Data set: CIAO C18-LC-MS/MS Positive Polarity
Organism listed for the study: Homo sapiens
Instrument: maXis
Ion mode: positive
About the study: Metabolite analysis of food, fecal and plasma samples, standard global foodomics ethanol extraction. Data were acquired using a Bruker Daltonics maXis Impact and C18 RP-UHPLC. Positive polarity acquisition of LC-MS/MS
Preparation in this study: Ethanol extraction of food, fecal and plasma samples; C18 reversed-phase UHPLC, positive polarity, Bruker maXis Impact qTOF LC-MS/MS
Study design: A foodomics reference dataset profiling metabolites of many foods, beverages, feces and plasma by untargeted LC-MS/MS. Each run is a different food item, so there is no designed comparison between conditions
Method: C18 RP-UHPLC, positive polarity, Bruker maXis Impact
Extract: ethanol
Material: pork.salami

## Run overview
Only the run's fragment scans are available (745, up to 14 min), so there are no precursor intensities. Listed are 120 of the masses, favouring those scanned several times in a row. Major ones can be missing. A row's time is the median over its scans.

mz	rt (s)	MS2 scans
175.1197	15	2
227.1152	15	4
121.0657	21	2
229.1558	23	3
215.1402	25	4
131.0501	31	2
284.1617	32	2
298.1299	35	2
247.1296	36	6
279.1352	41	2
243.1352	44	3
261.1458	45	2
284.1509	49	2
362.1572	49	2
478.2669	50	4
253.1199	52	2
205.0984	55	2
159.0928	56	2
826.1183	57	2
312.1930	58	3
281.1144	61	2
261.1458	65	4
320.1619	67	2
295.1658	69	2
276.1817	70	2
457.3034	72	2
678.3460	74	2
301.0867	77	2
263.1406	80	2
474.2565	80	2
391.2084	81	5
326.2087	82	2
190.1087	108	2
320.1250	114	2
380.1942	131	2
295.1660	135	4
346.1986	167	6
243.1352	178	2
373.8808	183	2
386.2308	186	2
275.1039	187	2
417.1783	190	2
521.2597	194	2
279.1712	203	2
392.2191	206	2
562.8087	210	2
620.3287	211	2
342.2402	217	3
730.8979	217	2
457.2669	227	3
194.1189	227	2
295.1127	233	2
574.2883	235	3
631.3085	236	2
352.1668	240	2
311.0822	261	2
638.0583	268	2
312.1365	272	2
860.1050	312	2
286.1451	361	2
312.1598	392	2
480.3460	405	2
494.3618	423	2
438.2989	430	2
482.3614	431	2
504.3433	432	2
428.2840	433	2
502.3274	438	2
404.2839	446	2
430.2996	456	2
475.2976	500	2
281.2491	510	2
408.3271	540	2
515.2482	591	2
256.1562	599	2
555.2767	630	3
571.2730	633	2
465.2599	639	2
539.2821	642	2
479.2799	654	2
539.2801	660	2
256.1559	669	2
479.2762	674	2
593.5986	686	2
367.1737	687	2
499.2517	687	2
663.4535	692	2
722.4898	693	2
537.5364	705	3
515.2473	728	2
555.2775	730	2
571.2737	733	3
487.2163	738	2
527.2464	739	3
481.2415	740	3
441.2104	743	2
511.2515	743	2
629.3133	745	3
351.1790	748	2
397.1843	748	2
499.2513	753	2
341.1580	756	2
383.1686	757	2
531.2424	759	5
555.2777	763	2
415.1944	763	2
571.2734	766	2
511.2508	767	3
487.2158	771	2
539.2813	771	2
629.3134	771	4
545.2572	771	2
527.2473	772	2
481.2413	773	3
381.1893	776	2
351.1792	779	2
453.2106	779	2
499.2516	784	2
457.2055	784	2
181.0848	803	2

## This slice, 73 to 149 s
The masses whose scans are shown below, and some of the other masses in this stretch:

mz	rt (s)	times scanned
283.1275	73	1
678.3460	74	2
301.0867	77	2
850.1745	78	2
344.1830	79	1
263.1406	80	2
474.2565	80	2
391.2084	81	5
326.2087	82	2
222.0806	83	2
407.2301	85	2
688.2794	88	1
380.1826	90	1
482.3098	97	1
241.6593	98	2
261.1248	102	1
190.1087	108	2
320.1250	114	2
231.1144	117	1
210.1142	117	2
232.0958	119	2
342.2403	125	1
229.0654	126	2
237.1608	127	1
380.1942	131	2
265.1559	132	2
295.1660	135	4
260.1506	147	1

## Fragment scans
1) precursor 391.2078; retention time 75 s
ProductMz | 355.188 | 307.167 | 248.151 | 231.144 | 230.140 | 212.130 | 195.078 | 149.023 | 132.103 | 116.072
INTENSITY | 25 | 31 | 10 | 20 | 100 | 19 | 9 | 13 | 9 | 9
Likely formula C17H30N2O8 ([M+H]+, ion C17H31N2O8+). Confidence 0.83. Likely class: Carboxylic acids and derivatives.
Candidates for C17H30N2O8 [M+H]+, with the chance of each: CC(C)CC(NCC(=O)C(O)C(O)C(O)CO)C(=O)N1CCCC1C(=O)O (in silico), p=15%; something else, p=85%

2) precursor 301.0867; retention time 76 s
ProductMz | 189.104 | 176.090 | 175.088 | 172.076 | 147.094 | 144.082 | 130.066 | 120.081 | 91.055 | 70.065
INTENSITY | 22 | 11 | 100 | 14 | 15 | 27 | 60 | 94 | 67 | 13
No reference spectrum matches. Ranked ion formulas (unconfirmed): C12H17N2O5S+, score 0.22. By mass alone: 144.082 C10H10N+, 130.066 C9H8N+, 120.081 C8H10N+, 91.055 C7H7+, 70.065 C4H8N+. Possible markers: 130.066 (indole methylene), 120.081 (phenylalanine immonium), 91.055 (benzyl or tropylium).

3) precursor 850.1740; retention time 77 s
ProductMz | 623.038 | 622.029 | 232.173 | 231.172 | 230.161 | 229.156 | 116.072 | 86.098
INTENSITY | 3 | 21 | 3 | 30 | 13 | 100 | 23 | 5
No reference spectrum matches. No formula scored well. By mass alone: 116.072 C5H10NO2+, 86.098 C5H12N+.

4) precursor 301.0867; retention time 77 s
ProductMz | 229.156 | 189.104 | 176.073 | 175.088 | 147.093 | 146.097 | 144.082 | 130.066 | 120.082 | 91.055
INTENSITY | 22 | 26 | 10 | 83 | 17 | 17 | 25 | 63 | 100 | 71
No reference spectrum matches. Ranked ion formulas (unconfirmed): C12H17N2O5S+, score 0.28. By mass alone: 147.093 C9H11N2+, 144.082 C10H10N+, 130.066 C9H8N+, 120.082 C8H10N+, 91.055 C7H7+. Possible markers: 130.066 (indole methylene), 120.082 (phenylalanine immonium), 91.055 (benzyl or tropylium).

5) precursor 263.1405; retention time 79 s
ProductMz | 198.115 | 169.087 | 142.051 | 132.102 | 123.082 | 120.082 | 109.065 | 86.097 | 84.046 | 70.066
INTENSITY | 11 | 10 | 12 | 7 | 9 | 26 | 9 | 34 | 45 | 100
Tentatively Prolylyphenylalanine, O=C(O)C(Cc1ccccc1)NC(=O)C1CCCN1 or a related isomer (C14H18N2O3, [M+H]+). Confidence 0.66. Likely class: Carboxylic acids and derivatives.

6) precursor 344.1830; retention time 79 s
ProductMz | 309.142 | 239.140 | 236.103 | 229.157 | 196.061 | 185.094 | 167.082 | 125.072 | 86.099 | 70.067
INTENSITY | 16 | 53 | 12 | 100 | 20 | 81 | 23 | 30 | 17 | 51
Tentatively Asp-Pro-Ile, CCC(C)C(NC(=O)C1CCCN1C(=O)C(N)CC(=O)O)C(=O)O or a related isomer (C15H25N3O6, [M+H]+). Confidence 0.51.
Candidates for C15H25N3O6 [M+H]+, with the chance of each: Asp-Pro-Ile, CCC(C)C(NC(=O)C1CCCN1C(=O)C(N)CC(=O)O)C(=O)O, p=16%; Asp-Pro-Leu, CC(C)CC(NC(=O)C1CCCN1C(=O)C(N)CC(=O)O)C(=O)O, p=12%; something else, p=72%

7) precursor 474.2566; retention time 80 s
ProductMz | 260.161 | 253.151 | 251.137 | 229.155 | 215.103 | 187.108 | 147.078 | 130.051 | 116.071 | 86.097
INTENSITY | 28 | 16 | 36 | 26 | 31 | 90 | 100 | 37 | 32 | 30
Likely formula C20H35N5O8 ([M+H]+, ion C20H36N5O8+). Confidence 0.92.
Candidates for C20H35N5O8 [M+H]+, with the chance of each: CCC(C)C(NC(=O)C(NC(=O)C(N)CC(=O)O)C(C)C)C(=O)NC(CCC(N)=O)C(=O)O (in silico), p=6%; CC(C)CC(NC(=O)C(NC(=O)C(N)CC(=O)O)C(C)C)C(=O)NC(CCC(N)=O)C(=O)O (in silico), p=5%; something else, p=89%

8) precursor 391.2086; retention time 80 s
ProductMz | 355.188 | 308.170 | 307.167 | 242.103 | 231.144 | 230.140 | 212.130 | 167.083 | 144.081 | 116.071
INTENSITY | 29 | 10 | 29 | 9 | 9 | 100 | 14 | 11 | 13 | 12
Likely formula C17H30N2O8 ([M+H]+, ion C17H31N2O8+). Confidence 0.90. Likely class: Carboxylic acids and derivatives.
Candidates for C17H30N2O8 [M+H]+, with the chance of each: CC(C)CC(NCC(=O)C(O)C(O)C(O)CO)C(=O)N1CCCC1C(=O)O (in silico), p=17%; CCC(C)C(NCC(=O)C(O)C(O)C(O)CO)C(=O)N1CCCC1C(=O)O (in silico), p=3%; something else, p=80%

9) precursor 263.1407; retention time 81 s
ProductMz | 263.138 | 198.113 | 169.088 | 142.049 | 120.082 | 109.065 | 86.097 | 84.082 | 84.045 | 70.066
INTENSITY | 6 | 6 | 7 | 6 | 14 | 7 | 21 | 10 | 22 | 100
Tentatively Prolylyphenylalanine, O=C(O)C(Cc1ccccc1)NC(=O)C1CCCN1 or a related isomer (C14H18N2O3, [M+H]+). Confidence 0.66. Likely class: Carboxylic acids and derivatives.

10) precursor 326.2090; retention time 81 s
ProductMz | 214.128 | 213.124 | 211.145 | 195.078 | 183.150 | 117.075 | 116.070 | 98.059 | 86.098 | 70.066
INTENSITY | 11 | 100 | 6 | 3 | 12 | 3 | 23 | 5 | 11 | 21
Tentatively Ile-Pro-Pro, CCC(C)C(N)C(=O)N1CCCC1C(=O)N1CCCC1C(=O)O or a related isomer (C16H27N3O4, [M+H]+). Confidence 0.52. Likely class: Polypeptides.
Candidates for C16H27N3O4 [M+H]+, with the chance of each: Ile-Pro-Pro, CCC(C)C(N)C(=O)N1CCCC1C(=O)N1CCCC1C(=O)O, p=18%; Leu-Pro-Pro, CC(C)CC(N)C(=O)N1CCCC1C(=O)N1CCCC1C(=O)O, p=18%; something else, p=64%

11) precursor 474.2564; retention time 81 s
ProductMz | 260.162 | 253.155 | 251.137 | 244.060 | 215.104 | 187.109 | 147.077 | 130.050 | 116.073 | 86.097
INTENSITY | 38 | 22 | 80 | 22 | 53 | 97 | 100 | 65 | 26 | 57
Likely formula C20H35N5O8 ([M+H]+, ion C20H36N5O8+). Confidence 0.92.
Candidates for C20H35N5O8 [M+H]+, with the chance of each: CCC(C)C(NC(=O)C(NC(=O)C(N)CC(=O)O)C(C)C)C(=O)NC(CCC(N)=O)C(=O)O (in silico), p=6%; CC(C)CC(NC(=O)C(NC(=O)C(N)CC(=O)O)C(C)C)C(=O)NC(CCC(N)=O)C(=O)O (in silico), p=5%; something else, p=89%

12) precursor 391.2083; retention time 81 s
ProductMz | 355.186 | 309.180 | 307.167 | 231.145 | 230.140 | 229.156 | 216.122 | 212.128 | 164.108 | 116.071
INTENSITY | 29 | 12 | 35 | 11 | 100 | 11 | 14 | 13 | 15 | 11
Likely formula C17H30N2O8 ([M+H]+, ion C17H31N2O8+). Confidence 0.91. Likely class: Carboxylic acids and derivatives.
Candidates for C17H30N2O8 [M+H]+, with the chance of each: CC(C)CC(NCC(=O)C(O)C(O)C(O)CO)C(=O)N1CCCC1C(=O)O (in silico), p=17%; CCC(C)C(NCC(=O)C(O)C(O)C(O)CO)C(=O)N1CCCC1C(=O)O (in silico), p=3%; something else, p=80%

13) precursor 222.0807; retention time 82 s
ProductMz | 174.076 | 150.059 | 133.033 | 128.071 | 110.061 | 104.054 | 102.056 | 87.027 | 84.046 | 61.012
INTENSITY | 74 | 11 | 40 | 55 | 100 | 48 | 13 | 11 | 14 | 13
Likely formula C8H15NO4S ([M+H]+, ion C8H16NO4S+). Confidence 0.99. Likely class: Carboxylic acids and derivatives.
Candidates for C8H15NO4S [M+H]+, with the chance of each: N-lactoyl-Methionine, CSCCC(NC(=O)C(C)O)C(=O)O, p=21%; something else, p=79%

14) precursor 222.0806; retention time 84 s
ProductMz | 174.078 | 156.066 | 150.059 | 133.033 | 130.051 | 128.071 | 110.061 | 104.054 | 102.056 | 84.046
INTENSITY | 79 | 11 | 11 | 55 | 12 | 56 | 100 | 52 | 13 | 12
Likely formula C8H15NO4S ([M+H]+, ion C8H16NO4S+). Confidence 1.00. Likely class: Carboxylic acids and derivatives.
Candidates for C8H15NO4S [M+H]+, with the chance of each: N-lactoyl-Methionine, CSCCC(NC(=O)C(C)O)C(=O)O, p=21%; something else, p=79%

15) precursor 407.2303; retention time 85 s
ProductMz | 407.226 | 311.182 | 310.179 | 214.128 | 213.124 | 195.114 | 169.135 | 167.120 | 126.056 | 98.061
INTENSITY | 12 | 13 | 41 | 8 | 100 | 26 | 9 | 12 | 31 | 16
Likely formula C20H30N4O5 ([M+H]+, ion C20H31N4O5+). Confidence 0.98.
Candidates for C20H30N4O5 [M+H]+, with the chance of each: O=C(O)C1CCCN1C(=O)C1CCCN1C(=O)C1CCCN1C(=O)C1CCCN1 (in silico), p=22%; O=C(OC(=O)C1CCCN1C(=O)C1CCCN1)C1CCCN1C(=O)C1CCCN1, p=4%; something else, p=74%

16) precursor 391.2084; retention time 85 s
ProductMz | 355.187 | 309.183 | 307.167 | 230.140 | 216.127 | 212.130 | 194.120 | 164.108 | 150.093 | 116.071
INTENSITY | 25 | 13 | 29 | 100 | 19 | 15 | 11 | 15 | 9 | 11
Likely formula C17H30N2O8 ([M+H]+, ion C17H31N2O8+). Confidence 0.91. Likely class: Carboxylic acids and derivatives.
Candidates for C17H30N2O8 [M+H]+, with the chance of each: CC(C)CC(NCC(=O)C(O)C(O)C(O)CO)C(=O)N1CCCC1C(=O)O (in silico), p=17%; CCC(C)C(NCC(=O)C(O)C(O)C(O)CO)C(=O)N1CCCC1C(=O)O (in silico), p=3%; something else, p=80%

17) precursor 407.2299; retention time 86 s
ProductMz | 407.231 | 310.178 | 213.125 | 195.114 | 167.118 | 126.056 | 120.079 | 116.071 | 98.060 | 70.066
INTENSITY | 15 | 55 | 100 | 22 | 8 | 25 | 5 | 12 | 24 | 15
Likely formula C20H30N4O5 ([M+H]+, ion C20H31N4O5+). Confidence 0.99.
Candidates for C20H30N4O5 [M+H]+, with the chance of each: O=C(O)C1CCCN1C(=O)C1CCCN1C(=O)C1CCCN1C(=O)C1CCCN1 (in silico), p=22%; O=C(OC(=O)C1CCCN1C(=O)C1CCCN1)C1CCCN1C(=O)C1CCCN1, p=4%; something else, p=74%

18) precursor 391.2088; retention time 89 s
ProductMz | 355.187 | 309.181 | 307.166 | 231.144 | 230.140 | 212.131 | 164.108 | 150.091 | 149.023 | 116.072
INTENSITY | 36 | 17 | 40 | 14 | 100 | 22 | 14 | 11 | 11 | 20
Likely formula C17H30N2O8 ([M+H]+, ion C17H31N2O8+). Confidence 0.91. Likely class: Carboxylic acids and derivatives.
Candidates for C17H30N2O8 [M+H]+, with the chance of each: CC(C)CC(NCC(=O)C(O)C(O)C(O)CO)C(=O)N1CCCC1C(=O)O (in silico), p=17%; CCC(C)C(NCC(=O)C(O)C(O)C(O)CO)C(=O)N1CCCC1C(=O)O (in silico), p=3%; something else, p=80%

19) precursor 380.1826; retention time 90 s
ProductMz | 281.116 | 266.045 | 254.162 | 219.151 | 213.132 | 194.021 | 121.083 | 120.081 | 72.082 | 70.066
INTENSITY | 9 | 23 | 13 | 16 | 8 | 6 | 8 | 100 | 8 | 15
Tentatively Asp-Val-Phe, CC(C)C(NC(=O)C(N)CC(=O)O)C(=O)NC(Cc1ccccc1)C(=O)O or a related isomer (C18H25N3O6, [M+H]+). Confidence 0.52.

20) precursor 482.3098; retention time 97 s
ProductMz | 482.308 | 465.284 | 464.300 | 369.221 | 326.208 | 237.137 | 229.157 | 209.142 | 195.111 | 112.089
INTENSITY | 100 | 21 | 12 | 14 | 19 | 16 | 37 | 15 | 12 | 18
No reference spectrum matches. No formula scored well. Neutral losses: NH3 to 465.284, H2O to 464.300.

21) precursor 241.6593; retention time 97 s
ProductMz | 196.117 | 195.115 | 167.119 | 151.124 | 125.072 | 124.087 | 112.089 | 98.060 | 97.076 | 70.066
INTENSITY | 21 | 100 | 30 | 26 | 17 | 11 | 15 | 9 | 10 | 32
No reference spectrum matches. No formula scored well.

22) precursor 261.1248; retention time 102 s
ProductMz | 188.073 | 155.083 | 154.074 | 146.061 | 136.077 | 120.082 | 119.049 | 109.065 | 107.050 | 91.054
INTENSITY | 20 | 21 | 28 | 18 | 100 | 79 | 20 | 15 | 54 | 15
Tentatively cyclo(tyrosyl-prolyl), O=C1NC(Cc2ccc(O)cc2)C(=O)N2CCCC12 or a related isomer (C14H16N2O3, [M+H]+). Confidence 0.50.
Candidates for C14H16N2O3 [M+H]+, with the chance of each: cyclo(tyrosyl-prolyl), O=C1NC(Cc2ccc(O)cc2)C(=O)N2CCCC12, p=19%; something else, p=81%

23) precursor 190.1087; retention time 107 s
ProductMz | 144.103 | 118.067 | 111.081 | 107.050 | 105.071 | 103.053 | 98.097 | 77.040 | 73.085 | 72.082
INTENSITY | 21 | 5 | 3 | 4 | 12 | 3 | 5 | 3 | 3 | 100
Ion formula C8H16NO4+; adduct and structure open. Confidence 1.00. Likely class: Carboxylic acids and derivatives.

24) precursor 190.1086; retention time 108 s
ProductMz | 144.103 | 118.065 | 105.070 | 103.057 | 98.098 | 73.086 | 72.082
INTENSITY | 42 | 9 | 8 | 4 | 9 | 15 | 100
Ion formula C8H16NO4+; adduct and structure open. Confidence 1.00. Likely class: Carboxylic acids and derivatives.

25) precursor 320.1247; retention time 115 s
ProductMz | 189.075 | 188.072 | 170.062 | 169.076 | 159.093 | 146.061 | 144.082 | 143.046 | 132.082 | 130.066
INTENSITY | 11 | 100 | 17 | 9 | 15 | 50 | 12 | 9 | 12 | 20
Tentatively aspartyltryptophan, NC(CC(=O)O)C(=O)NC(Cc1c[nH]c2ccccc12)C(=O)O or a related isomer (C15H17N3O5, [M+H]+). Confidence 0.61. Likely class: Carboxylic acids and derivatives.

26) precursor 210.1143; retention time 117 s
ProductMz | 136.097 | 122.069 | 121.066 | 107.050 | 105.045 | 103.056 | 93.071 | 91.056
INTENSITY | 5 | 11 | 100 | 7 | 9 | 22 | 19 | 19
Ion formula C11H16NO3+; adduct and structure open. Confidence 1.00.

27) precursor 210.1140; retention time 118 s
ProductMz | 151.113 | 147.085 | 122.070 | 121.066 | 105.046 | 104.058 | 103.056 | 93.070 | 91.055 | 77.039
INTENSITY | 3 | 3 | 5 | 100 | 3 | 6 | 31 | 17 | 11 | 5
Ion formula C11H16NO3+; adduct and structure open. Confidence 1.00.

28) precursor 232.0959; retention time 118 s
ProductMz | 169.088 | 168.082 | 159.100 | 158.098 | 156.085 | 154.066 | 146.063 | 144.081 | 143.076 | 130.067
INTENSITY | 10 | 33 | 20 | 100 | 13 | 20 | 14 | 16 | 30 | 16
Likely formula C11H15NO3 ([M+Na]+, ion C11H15NNaO3+). Another ion of the same compound would help confirm this. Confidence 0.90.

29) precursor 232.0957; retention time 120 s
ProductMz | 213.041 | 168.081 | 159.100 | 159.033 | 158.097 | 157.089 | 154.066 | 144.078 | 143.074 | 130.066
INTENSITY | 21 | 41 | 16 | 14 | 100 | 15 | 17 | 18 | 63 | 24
Likely formula C11H15NO3 ([M+Na]+, ion C11H15NNaO3+). Another ion of the same compound would help confirm this. Confidence 0.90.

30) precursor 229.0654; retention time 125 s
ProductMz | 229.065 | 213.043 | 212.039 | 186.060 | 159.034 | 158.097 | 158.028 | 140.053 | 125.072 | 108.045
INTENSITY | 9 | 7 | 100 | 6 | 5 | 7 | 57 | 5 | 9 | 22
Likely formula C9H12N2O3S ([M+H]+, ion C9H13N2O3S+). Confidence 0.91.

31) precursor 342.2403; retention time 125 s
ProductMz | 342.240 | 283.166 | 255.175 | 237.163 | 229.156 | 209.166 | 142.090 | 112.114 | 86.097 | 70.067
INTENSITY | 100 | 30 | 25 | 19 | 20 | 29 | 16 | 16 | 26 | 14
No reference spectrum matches. Ranked ion formulas (unconfirmed): C17H32N3O4+, score 0.23. Neutral losses: C3H9N to 283.166. By mass alone: 112.114 C7H14N+, 86.097 C5H12N+, 70.067 C4H8N+. Possible markers: 86.097 (leucine or isoleucine immonium), 70.067 (proline immonium).

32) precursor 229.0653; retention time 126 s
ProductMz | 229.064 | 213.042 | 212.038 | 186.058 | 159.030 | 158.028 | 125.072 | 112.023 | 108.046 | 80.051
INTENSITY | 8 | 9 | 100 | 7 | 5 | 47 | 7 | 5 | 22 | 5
Likely formula C9H12N2O3S ([M+H]+, ion C9H13N2O3S+). Confidence 0.92.

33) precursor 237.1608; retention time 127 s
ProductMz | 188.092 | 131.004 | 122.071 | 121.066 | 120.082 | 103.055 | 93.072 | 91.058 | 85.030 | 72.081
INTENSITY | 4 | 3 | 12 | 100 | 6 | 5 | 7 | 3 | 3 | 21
Likely formula C13H20N2O2 ([M+H]+, ion C13H21N2O2+). Confidence 0.88.

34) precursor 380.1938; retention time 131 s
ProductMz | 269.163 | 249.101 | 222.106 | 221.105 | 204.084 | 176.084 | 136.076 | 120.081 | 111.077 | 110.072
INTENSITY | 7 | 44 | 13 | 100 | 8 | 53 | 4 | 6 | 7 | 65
Ion formula C17H26N5O5+; adduct and structure open. Confidence 1.00. Likely class: Polypeptides.

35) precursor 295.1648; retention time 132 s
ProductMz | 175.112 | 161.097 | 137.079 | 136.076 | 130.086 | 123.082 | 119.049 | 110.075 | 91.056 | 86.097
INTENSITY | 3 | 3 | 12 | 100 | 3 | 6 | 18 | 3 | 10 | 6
H-Tyr-Leu-OH, C15H22N2O4, [M+H]+, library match (level 2). SMILES CC(C)CC(NC(=O)C(N)Cc1ccc(O)cc1)C(=O)O Alternative with the same formula: H-Tyr-Ile-OH (CCC(C)C(NC(=O)C(N)Cc1ccc(O)cc1)C(=O)O). Class: Organic acids and derivatives > Carboxylic acids and derivatives.

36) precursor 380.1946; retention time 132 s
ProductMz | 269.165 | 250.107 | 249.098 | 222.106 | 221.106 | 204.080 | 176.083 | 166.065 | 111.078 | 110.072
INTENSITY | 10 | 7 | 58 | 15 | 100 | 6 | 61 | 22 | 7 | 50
Ion formula C17H26N5O5+; adduct and structure open. Confidence 1.00. Likely class: Polypeptides.

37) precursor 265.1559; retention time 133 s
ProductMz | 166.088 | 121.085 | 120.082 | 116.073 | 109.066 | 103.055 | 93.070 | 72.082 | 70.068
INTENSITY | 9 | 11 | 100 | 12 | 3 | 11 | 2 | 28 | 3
Likely formula C14H20N2O3 ([M+H]+, ion C14H21N2O3+). Confidence 0.99. Likely class: Carboxylic acids and derivatives.
Candidates for C14H20N2O3 [M+H]+, with the chance of each: Valylphenylalanine, CC(C)C(N)C(=O)NC(Cc1ccccc1)C(=O)O, p=10%; something else, p=90%

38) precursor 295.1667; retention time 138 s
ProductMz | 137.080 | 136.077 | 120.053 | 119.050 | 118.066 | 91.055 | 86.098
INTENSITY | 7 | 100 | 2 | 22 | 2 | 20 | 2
H-Tyr-Leu-OH, CC(C)CC(NC(=O)C(N)Cc1ccc(O)cc1)C(=O)O or a close isomer (C15H22N2O4, [M+H]+). Confidence 0.95. Likely class: Carboxylic acids and derivatives.
Candidates for C15H22N2O4 [M+H]+, with the chance of each: H-Tyr-Leu-OH, CC(C)CC(NC(=O)C(N)Cc1ccc(O)cc1)C(=O)O, p=41%; H-Tyr-Ile-OH, CCC(C)C(NC(=O)C(N)Cc1ccc(O)cc1)C(=O)O, p=9%; something else, p=50%

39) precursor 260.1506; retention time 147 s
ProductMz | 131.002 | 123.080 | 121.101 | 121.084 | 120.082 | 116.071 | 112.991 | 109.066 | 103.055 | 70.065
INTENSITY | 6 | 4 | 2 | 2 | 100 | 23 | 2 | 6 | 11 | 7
Best ion formula, uncertain: C12H22NO5+. Confidence 0.66. Likely class: Carboxylic acids and derivatives.

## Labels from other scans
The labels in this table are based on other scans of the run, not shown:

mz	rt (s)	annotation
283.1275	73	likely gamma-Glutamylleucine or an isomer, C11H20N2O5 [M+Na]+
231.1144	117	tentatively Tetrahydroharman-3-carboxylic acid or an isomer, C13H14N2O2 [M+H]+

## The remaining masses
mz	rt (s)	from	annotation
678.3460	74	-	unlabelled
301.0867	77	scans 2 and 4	unlabelled
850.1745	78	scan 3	unlabelled
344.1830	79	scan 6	tentatively Asp-Pro-Ile or an isomer, C15H25N3O6 [M+H]+
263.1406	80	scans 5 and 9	tentatively Prolylyphenylalanine or an isomer, C14H18N2O3 [M+H]+
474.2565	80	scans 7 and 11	probably C20H35N5O8 [M+H]+
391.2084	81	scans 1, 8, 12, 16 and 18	probably C17H30N2O8 [M+H]+
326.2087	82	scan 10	tentatively Ile-Pro-Pro or an isomer, C16H27N3O4 [M+H]+
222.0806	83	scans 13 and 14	probably C8H15NO4S [M+H]+
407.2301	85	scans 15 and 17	probably C20H30N4O5 [M+H]+
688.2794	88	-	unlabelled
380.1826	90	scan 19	tentatively Asp-Val-Phe or an isomer, C18H25N3O6 [M+H]+
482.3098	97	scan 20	unlabelled
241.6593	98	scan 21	unlabelled
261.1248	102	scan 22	tentatively cyclo(tyrosyl-prolyl) or an isomer, C14H16N2O3 [M+H]+
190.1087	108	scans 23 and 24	C8H16NO4+
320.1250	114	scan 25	tentatively aspartyltryptophan or an isomer, C15H17N3O5 [M+H]+
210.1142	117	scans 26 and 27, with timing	probably [M+H]+ of the molecule that gives 232.0958 (C11H15NO3)
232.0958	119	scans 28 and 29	probably C11H15NO3 [M+Na]+
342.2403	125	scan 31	unlabelled
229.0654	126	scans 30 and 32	probably C9H12N2O3S [M+H]+
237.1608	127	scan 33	probably C13H20N2O2 [M+H]+
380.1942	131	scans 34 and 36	C17H26N5O5+
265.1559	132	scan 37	probably C14H20N2O3 [M+H]+
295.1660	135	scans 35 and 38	putatively H-Tyr-Leu-OH or an isomer, C15H22N2O4 [M+H]+
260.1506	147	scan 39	tentatively C12H22NO5+

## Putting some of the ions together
- At 119 s, 2 masses probably come from one molecule, C11H15NO3: 232.0958 [M+Na]+ and 210.1142 [M+H]+.